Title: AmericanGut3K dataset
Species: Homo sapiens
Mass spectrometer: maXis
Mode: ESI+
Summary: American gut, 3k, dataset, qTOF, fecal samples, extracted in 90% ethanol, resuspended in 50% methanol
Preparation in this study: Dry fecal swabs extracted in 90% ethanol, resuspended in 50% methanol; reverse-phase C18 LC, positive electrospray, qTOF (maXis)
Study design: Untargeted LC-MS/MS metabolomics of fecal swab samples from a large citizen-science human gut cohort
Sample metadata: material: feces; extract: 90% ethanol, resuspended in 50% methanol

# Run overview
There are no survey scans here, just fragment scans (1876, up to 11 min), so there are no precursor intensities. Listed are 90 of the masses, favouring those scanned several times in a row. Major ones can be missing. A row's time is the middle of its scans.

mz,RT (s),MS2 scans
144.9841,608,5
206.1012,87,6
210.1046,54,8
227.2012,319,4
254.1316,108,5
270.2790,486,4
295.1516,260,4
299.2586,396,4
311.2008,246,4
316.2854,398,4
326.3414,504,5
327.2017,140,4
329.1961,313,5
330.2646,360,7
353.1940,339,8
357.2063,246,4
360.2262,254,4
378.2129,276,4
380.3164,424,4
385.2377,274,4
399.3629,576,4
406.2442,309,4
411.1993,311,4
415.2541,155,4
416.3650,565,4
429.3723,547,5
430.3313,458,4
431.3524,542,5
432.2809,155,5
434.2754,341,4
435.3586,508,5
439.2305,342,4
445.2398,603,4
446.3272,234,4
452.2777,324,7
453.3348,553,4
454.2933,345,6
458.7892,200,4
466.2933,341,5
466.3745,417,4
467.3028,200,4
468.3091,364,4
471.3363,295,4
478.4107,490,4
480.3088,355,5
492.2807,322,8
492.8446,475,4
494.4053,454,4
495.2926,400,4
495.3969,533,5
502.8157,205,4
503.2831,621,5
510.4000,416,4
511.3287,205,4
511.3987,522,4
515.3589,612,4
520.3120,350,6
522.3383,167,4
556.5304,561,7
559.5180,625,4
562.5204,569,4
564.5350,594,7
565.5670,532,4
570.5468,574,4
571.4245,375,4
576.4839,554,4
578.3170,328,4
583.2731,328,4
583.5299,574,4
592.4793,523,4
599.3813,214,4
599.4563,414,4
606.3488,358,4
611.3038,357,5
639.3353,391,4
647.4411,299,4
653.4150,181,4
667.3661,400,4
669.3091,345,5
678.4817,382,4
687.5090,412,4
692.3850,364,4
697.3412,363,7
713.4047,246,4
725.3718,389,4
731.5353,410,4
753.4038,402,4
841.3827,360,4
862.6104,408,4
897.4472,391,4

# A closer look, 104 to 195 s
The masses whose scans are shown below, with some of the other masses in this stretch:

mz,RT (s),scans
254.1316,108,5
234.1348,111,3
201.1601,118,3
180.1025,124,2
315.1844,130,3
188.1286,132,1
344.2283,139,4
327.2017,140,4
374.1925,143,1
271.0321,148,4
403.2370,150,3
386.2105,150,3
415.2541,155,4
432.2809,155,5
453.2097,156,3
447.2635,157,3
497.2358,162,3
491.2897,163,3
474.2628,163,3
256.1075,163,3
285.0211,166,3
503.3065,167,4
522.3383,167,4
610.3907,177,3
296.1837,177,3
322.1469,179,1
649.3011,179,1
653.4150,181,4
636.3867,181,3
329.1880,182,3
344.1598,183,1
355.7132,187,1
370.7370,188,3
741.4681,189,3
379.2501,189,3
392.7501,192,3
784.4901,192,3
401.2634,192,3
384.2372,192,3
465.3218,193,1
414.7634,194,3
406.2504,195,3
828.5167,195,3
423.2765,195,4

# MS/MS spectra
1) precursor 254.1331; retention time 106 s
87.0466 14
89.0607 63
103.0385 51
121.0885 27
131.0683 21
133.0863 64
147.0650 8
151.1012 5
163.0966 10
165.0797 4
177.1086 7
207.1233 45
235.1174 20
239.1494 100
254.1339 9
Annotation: Fragments with one fitting formula: 103.0385 C4H7O3+.

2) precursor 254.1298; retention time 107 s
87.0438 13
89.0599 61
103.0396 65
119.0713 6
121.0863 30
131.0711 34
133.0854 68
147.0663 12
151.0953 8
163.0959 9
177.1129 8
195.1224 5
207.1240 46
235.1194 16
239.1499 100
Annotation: Unknown.

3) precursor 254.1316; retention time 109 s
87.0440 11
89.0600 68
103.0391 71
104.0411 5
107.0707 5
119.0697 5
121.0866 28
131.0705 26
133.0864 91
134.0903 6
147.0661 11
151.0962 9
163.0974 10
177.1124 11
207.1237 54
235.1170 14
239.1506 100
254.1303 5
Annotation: No annotation.

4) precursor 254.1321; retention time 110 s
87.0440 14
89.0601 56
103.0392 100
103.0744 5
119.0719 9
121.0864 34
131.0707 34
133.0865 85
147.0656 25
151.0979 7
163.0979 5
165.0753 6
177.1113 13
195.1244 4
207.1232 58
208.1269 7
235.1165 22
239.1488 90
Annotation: No confident match or formula.

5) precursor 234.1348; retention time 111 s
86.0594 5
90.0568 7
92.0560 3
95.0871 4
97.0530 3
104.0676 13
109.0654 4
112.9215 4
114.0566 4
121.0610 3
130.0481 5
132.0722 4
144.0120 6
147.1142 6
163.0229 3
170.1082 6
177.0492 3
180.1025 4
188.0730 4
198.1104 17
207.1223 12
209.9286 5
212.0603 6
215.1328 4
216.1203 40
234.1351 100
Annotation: The ion is C10H20NO5+. This scan alone may not settle the call.

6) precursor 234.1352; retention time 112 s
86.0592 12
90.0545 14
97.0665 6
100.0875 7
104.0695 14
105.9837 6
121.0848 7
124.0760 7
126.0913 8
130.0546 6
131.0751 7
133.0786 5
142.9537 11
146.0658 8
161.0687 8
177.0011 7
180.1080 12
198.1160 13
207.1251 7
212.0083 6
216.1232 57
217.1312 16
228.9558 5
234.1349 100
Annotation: [M+H]+ of C10H19NO5; best candidate, uncertain: Hopantenic acid, CC(C)(CO)C(O)C(=O)NCCCC(=O)O. This scan alone may not settle the call.
Peaks: 86.0592: C4H8NO+; 90.0545: C3H8NO2+; 124.0760: C7H10NO+; 126.0913: C7H12NO+; 216.1232: C10H18NO4+ loss of H2O; 234.1349: C10H20NO5+ precursor
Chance of each structure for C10H19NO5 [M+H]+: Hopantenic acid, CC(C)(CO)C(O)C(=O)NCCCC(=O)O 0.51; Methyl pantothenate, COC(=O)CCNC(=O)C(O)C(C)(C)CO 0.07; none of these 0.42

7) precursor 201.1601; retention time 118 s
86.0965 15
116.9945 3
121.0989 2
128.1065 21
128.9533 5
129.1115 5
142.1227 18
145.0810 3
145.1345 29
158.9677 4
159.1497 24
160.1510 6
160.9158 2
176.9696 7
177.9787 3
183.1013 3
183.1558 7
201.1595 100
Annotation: C10H21N2O2+; most likely C10H20N2O2 as [M+H]+. No structure assigned. This scan alone may not settle the call.
Peaks: 86.0965: C5H12N+; 128.1065: C7H14NO+ loss of C3H7NO; 142.1227: C8H16NO+ loss of C2H5NO; 145.1345: C7H17N2O+ loss of C3H4O; 159.1497: C8H19N2O+ loss of C2H2O; 201.1595: C10H21N2O2+ precursor

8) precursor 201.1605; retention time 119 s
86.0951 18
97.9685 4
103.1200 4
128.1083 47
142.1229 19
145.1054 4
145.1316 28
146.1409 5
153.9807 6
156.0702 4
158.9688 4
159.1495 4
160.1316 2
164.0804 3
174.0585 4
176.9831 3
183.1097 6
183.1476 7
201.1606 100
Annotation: The ion is C10H21N2O2+. This scan alone may not settle the call.

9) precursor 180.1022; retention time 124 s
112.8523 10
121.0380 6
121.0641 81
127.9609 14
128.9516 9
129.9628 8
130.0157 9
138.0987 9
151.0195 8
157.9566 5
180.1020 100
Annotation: The ion is C10H14NO2+.
Peaks: 121.0641: C8H9O+ loss of C2H5NO; 180.1020: C10H14NO2+ precursor

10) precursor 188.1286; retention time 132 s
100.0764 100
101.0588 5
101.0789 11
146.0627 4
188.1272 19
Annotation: C9H18NO3+; most likely C9H17NO3 as [M+H]+. No structure assigned. This scan alone may not settle the call.
Peaks: 100.0764: C5H10NO+ loss of C4H8O2; 101.0588: C5H9O2+ loss of C4H9NO; 188.1272: C9H18NO3+ precursor

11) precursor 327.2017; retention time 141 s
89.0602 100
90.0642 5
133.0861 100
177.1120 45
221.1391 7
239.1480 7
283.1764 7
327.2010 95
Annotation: The ion is C14H31O8+.
Peaks: 89.0602: C4H9O2+; 177.1120: C8H17O4+; 221.1391: C10H21O5+; 239.1480: C10H23O6+ loss of C4H8O2; 283.1764: C12H27O7+ loss of C2H4O; 327.2010: C14H31O8+ precursor

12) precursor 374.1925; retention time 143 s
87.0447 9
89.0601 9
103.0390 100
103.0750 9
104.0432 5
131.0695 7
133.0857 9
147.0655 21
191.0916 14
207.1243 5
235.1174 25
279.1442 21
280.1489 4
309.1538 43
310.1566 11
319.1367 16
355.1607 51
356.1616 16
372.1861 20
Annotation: Fragments with one fitting formula: 103.0390 C4H7O3+, 89.0601 C4H9O2+, 87.0447 C4H7O2+.

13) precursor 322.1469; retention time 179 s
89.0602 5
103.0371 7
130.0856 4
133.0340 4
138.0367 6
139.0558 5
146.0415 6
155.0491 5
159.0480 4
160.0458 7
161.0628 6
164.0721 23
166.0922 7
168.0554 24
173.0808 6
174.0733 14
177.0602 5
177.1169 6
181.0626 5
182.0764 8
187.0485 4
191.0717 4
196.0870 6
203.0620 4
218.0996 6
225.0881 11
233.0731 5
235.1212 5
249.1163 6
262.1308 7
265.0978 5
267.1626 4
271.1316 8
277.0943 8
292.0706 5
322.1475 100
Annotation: Fragments with one fitting formula: 89.0602 C4H9O2+. Often a marker: 89.0602 (polyethylene glycol unit); isomers are possible.

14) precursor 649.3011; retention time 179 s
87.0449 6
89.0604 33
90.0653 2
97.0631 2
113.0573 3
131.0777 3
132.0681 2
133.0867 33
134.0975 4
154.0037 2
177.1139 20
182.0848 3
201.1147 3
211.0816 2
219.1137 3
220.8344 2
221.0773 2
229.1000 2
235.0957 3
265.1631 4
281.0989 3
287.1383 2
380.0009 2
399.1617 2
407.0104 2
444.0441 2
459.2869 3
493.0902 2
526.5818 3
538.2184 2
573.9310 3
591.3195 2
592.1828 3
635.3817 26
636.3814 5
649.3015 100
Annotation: Fragments with one fitting formula: 134.0975 C9H12N+, 89.0604 C4H9O2+, 87.0449 C4H7O2+. Often a marker: 89.0604 (polyethylene glycol unit); isomers are possible.

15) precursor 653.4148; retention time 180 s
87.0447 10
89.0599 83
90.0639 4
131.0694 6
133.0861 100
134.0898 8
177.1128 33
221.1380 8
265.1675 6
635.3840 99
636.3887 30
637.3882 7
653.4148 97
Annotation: Fragments with one fitting formula: 89.0599 C4H9O2+, 87.0447 C4H7O2+. Often a marker: 89.0599 (polyethylene glycol unit); isomers are possible.

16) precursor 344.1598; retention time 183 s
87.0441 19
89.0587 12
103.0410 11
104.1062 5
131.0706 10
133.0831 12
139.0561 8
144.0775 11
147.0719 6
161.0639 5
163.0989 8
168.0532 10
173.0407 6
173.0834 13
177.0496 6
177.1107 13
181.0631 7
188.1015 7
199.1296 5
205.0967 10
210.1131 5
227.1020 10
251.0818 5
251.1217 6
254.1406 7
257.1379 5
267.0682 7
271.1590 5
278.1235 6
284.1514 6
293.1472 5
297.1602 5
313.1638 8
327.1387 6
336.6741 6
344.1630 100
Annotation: Candidate ion formulas, none certain: C18H22N3O4+ 0.36. Fragments with one fitting formula: 131.0706 C6H11O3+, 104.1062 C5H14NO+, 87.0441 C4H7O2+. Often a marker: 104.1062 (choline); isomers are possible.

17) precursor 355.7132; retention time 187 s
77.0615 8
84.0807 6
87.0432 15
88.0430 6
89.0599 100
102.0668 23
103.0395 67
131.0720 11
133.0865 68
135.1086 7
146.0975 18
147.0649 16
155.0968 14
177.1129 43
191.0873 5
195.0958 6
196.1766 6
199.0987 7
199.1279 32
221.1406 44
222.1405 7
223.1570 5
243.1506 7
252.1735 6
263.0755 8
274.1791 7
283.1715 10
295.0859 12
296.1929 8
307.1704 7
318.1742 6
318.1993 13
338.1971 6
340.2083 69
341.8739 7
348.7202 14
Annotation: Fragments with one fitting formula: 146.0975 C10H12N+, 103.0395 C4H7O3+, 89.0599 C4H9O2+, 87.0432 C4H7O2+, 84.0807 C5H10N+. Often a marker: 89.0599 (polyethylene glycol unit); isomers are possible.

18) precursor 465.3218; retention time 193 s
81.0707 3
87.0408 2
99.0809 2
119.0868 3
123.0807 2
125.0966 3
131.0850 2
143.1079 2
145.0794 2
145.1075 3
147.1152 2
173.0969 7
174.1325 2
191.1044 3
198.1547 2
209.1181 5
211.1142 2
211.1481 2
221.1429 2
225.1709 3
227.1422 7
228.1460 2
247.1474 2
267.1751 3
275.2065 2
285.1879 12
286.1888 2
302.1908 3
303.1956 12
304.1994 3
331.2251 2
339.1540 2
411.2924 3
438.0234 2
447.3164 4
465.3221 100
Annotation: The ion is C27H45O6+.

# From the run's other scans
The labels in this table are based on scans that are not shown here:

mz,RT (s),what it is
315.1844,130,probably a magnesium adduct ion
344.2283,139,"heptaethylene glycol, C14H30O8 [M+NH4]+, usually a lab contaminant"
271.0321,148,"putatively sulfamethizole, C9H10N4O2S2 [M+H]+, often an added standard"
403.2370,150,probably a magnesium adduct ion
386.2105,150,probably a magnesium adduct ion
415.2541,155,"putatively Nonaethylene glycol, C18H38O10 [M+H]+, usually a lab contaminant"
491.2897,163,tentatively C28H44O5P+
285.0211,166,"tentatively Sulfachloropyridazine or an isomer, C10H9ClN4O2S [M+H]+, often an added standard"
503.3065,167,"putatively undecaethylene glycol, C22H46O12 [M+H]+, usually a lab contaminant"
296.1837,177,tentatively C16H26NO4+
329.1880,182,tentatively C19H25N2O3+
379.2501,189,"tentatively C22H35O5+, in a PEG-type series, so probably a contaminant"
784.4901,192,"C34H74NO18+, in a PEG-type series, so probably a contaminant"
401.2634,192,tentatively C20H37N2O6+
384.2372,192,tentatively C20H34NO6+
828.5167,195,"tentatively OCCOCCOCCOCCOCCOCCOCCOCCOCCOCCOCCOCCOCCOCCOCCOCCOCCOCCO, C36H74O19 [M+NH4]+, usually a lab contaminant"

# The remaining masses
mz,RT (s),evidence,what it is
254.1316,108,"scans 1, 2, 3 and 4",unassigned
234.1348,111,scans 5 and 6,"tentatively Hopantenic acid, C10H19NO5 [M+H]+"
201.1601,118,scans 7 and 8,probably C10H20N2O2 [M+H]+
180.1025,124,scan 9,C10H14NO2+
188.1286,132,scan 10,probably C9H17NO3 [M+H]+
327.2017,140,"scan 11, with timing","probably [M+H]+ of the molecule that gives 344.2283 (heptaethylene glycol), usually a lab contaminant"
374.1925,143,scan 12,unassigned
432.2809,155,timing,"probably [M+NH4]+ of the molecule that gives 415.2541 (putatively Nonaethylene glycol), usually a lab contaminant"
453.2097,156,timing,"probably [M+K]+ of the molecule that gives 415.2541 (putatively Nonaethylene glycol), usually a lab contaminant"
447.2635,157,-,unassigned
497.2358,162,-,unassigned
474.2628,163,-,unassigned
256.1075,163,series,"likely a PEG-type polymer or detergent, one of a series with steps of C2H4O"
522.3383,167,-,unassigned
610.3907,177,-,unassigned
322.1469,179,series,"likely a PEG-type polymer or detergent, one of a series with steps of C2H4O"
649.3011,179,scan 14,unassigned
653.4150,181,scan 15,unassigned
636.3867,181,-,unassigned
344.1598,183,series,"likely a PEG-type polymer or detergent, one of a series with steps of C2H4O"
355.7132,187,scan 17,unassigned
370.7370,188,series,"likely a PEG-type polymer or detergent, one of a series with steps of C2H4O"
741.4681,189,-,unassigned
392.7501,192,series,"likely a PEG-type polymer or detergent, one of a series with steps of C2H4O"
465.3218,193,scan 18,probably C27H45O6+
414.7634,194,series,"likely a PEG-type polymer or detergent, one of a series with steps of C2H4O"
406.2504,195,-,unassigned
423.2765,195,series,"likely a PEG-type polymer or detergent, one of a series with steps of C2H4O"

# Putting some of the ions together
- At 139 s, 2 masses probably come from one molecule, heptaethylene glycol (C14H30O8), usually a lab contaminant: 344.2283 [M+NH4]+ and 327.2017 [M+H]+.
- At 155 s, 3 masses probably come from one molecule, putatively Nonaethylene glycol (C18H38O10), usually a lab contaminant: 415.2541 [M+H]+, 432.2809 [M+NH4]+ and 453.2097 [M+K]+.